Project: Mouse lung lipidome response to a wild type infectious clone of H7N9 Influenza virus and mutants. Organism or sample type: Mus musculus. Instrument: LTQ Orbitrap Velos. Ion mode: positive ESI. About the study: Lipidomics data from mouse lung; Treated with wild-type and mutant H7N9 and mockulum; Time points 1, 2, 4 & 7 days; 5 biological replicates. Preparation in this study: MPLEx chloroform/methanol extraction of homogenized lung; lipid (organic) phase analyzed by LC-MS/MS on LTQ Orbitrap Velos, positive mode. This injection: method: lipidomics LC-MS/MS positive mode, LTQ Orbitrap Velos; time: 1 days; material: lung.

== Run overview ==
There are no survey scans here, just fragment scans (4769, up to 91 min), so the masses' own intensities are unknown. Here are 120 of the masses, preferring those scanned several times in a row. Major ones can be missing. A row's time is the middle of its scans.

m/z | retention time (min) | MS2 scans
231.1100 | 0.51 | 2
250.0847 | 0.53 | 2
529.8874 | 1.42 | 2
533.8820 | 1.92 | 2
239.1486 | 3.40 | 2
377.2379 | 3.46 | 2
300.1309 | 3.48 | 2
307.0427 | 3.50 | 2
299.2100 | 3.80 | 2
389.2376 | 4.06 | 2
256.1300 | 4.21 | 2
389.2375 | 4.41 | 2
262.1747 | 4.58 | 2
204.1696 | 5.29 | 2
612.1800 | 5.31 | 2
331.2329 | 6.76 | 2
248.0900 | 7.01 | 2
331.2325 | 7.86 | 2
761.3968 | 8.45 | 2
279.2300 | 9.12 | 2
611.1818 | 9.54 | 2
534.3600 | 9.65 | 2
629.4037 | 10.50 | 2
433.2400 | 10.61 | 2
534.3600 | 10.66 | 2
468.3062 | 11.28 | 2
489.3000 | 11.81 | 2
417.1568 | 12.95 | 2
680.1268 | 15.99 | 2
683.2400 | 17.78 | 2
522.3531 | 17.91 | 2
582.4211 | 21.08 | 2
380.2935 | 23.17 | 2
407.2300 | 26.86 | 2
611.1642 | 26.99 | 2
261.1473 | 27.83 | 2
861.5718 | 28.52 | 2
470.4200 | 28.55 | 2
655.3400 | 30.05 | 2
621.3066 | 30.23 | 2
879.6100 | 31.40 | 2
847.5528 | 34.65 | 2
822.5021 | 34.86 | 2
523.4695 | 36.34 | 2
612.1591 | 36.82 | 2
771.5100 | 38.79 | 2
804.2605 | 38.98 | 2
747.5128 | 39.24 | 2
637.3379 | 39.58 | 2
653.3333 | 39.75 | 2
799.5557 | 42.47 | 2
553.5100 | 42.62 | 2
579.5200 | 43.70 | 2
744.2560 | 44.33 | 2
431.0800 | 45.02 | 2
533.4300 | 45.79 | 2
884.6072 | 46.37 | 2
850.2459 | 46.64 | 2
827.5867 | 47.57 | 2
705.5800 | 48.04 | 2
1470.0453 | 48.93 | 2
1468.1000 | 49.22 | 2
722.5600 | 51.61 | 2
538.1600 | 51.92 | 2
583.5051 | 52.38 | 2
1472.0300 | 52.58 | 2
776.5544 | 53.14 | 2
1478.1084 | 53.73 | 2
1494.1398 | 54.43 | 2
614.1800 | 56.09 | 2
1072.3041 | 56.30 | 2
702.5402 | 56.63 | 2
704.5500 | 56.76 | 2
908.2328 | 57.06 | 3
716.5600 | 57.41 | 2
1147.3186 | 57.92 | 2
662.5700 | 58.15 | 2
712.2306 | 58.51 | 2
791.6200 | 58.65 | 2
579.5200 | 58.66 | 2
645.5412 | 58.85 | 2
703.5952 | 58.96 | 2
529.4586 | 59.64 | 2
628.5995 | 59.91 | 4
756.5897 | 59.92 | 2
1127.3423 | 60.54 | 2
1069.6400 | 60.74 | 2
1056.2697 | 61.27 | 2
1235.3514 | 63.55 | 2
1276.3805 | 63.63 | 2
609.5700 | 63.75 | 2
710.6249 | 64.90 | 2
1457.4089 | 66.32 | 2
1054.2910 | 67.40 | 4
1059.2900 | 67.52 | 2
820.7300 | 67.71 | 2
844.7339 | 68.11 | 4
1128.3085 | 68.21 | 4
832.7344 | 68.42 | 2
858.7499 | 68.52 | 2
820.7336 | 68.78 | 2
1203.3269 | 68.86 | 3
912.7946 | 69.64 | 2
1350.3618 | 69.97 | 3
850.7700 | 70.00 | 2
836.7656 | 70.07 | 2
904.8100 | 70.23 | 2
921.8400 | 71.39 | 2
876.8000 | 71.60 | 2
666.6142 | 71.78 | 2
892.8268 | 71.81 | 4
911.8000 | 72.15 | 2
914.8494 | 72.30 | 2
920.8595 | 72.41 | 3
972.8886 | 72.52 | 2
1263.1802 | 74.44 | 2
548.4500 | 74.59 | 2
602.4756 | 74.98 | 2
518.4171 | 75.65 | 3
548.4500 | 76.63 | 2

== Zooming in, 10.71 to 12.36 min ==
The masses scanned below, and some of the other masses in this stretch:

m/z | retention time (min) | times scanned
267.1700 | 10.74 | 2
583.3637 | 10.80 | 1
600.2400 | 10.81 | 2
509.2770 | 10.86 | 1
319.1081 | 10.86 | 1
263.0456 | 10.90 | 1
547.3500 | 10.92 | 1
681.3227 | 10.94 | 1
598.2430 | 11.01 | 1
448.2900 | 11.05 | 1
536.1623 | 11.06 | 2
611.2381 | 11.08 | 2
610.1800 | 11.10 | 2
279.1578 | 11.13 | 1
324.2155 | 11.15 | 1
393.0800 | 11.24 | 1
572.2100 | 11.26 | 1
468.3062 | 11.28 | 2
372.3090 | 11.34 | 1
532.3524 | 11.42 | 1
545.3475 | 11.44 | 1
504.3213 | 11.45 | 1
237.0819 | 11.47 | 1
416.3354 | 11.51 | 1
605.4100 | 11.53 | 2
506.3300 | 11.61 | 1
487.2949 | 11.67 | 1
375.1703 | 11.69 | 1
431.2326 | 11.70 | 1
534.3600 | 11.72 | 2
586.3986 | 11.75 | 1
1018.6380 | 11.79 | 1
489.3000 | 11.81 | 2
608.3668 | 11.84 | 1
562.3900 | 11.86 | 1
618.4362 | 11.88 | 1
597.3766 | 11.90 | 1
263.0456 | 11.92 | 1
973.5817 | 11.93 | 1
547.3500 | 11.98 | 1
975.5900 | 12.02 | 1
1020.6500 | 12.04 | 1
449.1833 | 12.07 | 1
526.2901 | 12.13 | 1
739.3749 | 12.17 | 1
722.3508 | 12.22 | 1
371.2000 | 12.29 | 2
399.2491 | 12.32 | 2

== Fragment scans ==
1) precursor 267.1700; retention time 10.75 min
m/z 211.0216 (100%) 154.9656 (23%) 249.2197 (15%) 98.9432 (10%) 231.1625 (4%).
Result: Ion formula C12H28O4P+; adduct and structure open. A better scan would help confirm this. Some main peaks are unassigned, so the spectrum may be mixed.

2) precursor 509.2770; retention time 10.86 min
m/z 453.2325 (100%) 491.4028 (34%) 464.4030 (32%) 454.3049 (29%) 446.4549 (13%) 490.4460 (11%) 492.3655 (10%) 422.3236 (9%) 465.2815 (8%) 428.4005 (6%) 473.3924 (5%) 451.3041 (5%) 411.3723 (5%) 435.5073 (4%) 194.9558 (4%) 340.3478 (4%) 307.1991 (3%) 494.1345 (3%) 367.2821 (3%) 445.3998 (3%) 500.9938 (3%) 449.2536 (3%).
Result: Tentative composition C29H43NaO4P+. Another ion of the same compound would help confirm this.

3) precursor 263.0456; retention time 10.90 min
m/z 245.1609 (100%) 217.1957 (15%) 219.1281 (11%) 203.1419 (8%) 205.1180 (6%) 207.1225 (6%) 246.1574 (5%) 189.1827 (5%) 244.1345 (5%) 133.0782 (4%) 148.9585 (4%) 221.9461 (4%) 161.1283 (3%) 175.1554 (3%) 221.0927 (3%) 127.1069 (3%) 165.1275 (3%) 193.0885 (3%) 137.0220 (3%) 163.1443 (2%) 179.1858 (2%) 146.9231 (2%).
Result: Tentative composition C13H12O4P+. A better scan would help confirm this. Some main peaks are unassigned, so the spectrum may be mixed.

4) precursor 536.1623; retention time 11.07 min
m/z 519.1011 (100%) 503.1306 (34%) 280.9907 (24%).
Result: Reads as siloxane background ion. A better scan would help confirm this. Confidence 0.93.

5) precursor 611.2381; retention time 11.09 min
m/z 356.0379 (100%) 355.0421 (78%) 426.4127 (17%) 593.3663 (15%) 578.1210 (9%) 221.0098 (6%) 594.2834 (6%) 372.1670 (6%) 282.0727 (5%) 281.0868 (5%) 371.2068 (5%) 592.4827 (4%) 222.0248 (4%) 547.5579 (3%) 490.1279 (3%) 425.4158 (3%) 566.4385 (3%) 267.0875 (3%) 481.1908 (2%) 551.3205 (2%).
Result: Reads as siloxane background ion. A better scan would help confirm this. Confidence 0.93.

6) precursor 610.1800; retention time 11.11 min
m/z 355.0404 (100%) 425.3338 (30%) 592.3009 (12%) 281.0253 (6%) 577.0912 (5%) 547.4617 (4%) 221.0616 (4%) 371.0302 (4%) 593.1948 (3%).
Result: Reads as siloxane background ion. A better scan would help confirm this. Confidence 0.93.

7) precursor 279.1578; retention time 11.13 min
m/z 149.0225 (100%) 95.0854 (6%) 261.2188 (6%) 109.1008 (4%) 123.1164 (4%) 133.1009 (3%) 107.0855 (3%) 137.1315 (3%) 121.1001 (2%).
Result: Ion C16H23O4+, likely [M+H]+ of C16H22O4; structure open. Confidence 0.97. Class: Benzene and substituted derivatives.
Peaks: 149.0225 C8H5O3+; 95.0854 C7H11+

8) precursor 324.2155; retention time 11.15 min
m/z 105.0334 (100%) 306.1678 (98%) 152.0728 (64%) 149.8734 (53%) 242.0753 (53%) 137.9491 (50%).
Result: Tentative composition C18H30NO4+.

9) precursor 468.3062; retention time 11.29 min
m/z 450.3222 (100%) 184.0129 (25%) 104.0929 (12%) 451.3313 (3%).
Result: Tentative composition C22H47NO7P+. A better scan would help confirm this. Some main peaks are unassigned, so the spectrum may be mixed.

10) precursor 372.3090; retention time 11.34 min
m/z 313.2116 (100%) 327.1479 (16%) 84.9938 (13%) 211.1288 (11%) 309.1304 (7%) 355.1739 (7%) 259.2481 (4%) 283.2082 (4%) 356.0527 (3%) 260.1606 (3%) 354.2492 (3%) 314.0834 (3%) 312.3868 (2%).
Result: Tentative composition C21H42NO4+. Some main peaks are unassigned, so the spectrum may be mixed.

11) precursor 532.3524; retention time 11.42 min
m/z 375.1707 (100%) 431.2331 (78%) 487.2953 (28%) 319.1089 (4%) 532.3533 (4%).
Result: Formula candidates: C31H51NO4P+, score 0.37. Losses from the precursor: C2H7N to 487.2953.

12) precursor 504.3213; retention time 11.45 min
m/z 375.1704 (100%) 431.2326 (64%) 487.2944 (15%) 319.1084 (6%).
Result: Tentative composition C29H47NO4P+. Confidence 0.59.
Peaks: 487.2944 C29H44O4P+; 431.2326 C25H36O4P+; 375.1704 C21H28O4P+; 319.1084 C17H20O4P+
Candidates for C29H43O4P [M+NH4]+, with the chance of each: 39% CC(C)(C)c1cc2c(c(C(C)(C)C)c1)OP(=O)(O)Oc1c(cc(C(C)(C)C)cc1C(C)(C)C)C2; 61% other

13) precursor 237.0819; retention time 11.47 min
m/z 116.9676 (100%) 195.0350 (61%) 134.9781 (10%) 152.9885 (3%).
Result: Reads as inorganic or metal-containing ion. Confidence 0.93.

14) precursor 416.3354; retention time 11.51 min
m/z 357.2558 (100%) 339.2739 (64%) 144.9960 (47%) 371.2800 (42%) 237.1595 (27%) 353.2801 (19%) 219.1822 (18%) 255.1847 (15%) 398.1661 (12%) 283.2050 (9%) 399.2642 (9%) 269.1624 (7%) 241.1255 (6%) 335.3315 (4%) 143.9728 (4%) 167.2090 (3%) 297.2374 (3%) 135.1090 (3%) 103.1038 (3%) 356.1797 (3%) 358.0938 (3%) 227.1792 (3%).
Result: Tentative composition C23H46NO5+. A better scan would help confirm this.

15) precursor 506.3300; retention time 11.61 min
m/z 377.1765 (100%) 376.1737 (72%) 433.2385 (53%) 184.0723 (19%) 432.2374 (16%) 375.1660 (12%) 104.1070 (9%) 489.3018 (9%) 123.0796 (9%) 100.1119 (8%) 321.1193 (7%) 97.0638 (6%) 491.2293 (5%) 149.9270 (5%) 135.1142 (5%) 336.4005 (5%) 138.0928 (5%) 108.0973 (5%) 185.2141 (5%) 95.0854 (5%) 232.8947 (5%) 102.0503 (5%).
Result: Small ions: 104.1070 C5H14NO+, 100.1119 C6H14N+.

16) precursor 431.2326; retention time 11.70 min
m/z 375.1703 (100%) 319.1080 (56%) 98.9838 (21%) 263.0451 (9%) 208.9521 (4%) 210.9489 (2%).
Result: Formula candidates: C25H36O4P+, score 0.36. Losses from the precursor: C4H8 to 375.1703.

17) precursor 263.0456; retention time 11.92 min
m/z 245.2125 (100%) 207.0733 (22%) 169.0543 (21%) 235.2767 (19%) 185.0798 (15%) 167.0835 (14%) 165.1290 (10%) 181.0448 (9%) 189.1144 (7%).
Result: Tentative composition C13H12O4P+. A better scan would help confirm this. Some main peaks are unassigned, so the spectrum may be mixed.

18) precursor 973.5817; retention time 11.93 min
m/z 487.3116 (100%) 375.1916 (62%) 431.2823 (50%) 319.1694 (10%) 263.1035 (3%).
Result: Tentative composition C58H87O8P2+. A better scan would help confirm this. Confidence 0.80.
Peaks: 431.2823 C23H45O3P2+; 319.1694 C22H23O2+

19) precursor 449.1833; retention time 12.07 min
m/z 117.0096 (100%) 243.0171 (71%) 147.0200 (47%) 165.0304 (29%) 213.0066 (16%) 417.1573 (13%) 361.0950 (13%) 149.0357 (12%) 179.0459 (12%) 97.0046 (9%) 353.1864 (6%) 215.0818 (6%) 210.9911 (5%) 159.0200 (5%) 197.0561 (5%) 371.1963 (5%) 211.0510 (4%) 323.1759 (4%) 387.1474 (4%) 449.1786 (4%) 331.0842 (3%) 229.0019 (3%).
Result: Tentative composition C20H35O7P2+. Confidence 0.58.
Peaks: 449.1786 C20H35O7P2+ (precursor); 417.1573 C19H31O6P2+; 361.0950 C15H23O6P2+; 353.1864 C19H30O4P+; 323.1759 C18H28O3P+; 243.0171 C6H13O6P2+; 215.0818 C10H16O3P+; 213.0066 C5H11O5P2+; 211.0510 C10H12O3P+; 210.9911 C5H9O5P2+; 179.0459 C6H12O4P+; 165.0304 C5H10O4P+; 159.0200 C6H8O3P+; 149.0357 C5H10O3P+; 147.0200 C5H8O3P+; 97.0046 CH6O3P+

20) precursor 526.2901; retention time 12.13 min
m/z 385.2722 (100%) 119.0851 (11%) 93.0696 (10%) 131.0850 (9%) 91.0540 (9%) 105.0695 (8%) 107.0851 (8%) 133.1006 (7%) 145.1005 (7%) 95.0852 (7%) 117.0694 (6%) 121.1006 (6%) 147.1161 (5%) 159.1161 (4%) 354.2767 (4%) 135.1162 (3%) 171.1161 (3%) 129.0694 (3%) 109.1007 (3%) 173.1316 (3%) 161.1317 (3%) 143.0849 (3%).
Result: [M+H]+ of LPE 22:6, C27H44NO7P (rule-based lipid annotation). Double-bond position and branching are not determined.
Peaks: 385.2722 C25H37O3+; 159.1161 C12H15+; 147.1161 C11H15+; 145.1005 C11H13+; 133.1006 C10H13+; 131.0850 C10H11+; 121.1006 C9H13+; 119.0851 C9H11+; 117.0694 C9H9+; 107.0851 C8H11+; 105.0695 C8H9+; 95.0852 C7H11+; 93.0696 C7H9+; 91.0540 C7H7+

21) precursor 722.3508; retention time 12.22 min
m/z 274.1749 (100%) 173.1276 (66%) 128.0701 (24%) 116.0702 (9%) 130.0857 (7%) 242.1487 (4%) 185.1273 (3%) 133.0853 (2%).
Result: Small ions: 130.0857 C6H12NO2+, 128.0701 C6H10NO2+, 116.0702 C5H10NO2+.

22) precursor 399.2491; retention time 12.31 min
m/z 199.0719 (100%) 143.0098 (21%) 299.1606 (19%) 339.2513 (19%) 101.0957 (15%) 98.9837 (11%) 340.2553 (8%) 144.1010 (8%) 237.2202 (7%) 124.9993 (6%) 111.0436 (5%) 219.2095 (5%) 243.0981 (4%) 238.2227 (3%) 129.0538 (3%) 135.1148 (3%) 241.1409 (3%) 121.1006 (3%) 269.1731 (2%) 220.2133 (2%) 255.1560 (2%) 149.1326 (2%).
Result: Likely Tri(butoxyethyl)phosphate, CCCCOCCOP(=O)(OCCOCCCC)OCCOCCCC or a close isomer (C18H39O7P, [M+H]+). Confidence 0.87. Class: Organic phosphoric acids and derivatives.
Peaks: 299.1606 C12H28O6P+; 243.0981 C8H20O6P+; 237.2202 C16H29O+; 219.2095 C16H27+; 199.0719 C6H16O5P+; 143.0098 C2H8O5P+; 124.9993 C2H6O4P+; 111.0436 C6H7O2+; 101.0957 C6H13O+; 98.9837 H4O4P+
Candidates for C18H39O7P [M+H]+, with the chance of each: 44% Tri(butoxyethyl)phosphate, CCCCOCCOP(=O)(OCCOCCCC)OCCOCCCC; 56% other

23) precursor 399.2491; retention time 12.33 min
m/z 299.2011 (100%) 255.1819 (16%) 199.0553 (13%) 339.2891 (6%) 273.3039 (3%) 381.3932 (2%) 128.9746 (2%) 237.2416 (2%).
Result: Ion formula C18H40O7P+; adduct and structure open. A better scan would help confirm this.

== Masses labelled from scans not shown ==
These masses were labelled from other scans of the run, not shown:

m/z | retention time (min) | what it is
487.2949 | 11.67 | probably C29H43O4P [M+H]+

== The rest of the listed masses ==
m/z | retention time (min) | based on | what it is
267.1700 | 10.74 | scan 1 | probably C12H28O4P+ (the spectrum may be mixed)
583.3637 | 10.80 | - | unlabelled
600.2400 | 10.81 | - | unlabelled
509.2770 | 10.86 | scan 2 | tentatively C29H43NaO4P+
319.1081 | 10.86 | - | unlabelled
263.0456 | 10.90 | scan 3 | tentatively C13H12O4P+ (the spectrum may be mixed)
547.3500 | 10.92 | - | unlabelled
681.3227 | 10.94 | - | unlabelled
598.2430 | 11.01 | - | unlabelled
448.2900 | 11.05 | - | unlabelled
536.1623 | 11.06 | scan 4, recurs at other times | probably a siloxane background ion (perhaps background, or a peak's tail)
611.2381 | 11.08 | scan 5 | probably a siloxane background ion
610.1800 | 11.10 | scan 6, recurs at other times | probably a siloxane background ion (perhaps background, or a peak's tail)
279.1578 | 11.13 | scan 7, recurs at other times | probably C16H22O4 [M+H]+ (perhaps background, or a peak's tail)
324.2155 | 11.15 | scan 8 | tentatively C18H30NO4+
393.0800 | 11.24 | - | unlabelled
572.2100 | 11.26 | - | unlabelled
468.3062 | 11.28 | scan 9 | tentatively C22H47NO7P+ (the spectrum may be mixed)
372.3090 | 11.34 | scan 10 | tentatively C21H42NO4+ (the spectrum may be mixed)
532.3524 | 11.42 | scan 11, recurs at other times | unlabelled (perhaps background, or a peak's tail)
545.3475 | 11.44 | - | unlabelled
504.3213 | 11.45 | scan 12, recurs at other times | tentatively C29H47NO4P+ (perhaps background, or a peak's tail)
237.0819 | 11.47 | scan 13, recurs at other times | probably an inorganic or metal-containing ion (perhaps background, or a peak's tail)
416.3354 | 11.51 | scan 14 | tentatively C23H46NO5+
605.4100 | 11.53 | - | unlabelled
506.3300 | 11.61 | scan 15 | unlabelled
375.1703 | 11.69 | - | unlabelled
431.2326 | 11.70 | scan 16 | unlabelled
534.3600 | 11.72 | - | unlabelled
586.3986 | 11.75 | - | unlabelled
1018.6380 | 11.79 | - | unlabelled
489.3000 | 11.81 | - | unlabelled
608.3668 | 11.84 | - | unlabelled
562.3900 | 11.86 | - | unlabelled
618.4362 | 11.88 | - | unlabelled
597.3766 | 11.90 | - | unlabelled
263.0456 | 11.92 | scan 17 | tentatively C13H12O4P+ (the spectrum may be mixed)
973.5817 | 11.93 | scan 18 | tentatively C58H87O8P2+
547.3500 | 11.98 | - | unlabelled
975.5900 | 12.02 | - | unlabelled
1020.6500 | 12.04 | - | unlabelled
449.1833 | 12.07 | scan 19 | tentatively C20H35O7P2+
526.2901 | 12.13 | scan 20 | LPE 22:6, C27H44NO7P [M+H]+
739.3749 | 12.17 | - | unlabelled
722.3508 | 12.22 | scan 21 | unlabelled
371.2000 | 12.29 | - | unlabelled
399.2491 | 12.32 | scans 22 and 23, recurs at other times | likely Tri(butoxyethyl)phosphate or an isomer, C18H39O7P [M+H]+, usually a lab contaminant (perhaps background, or a peak's tail)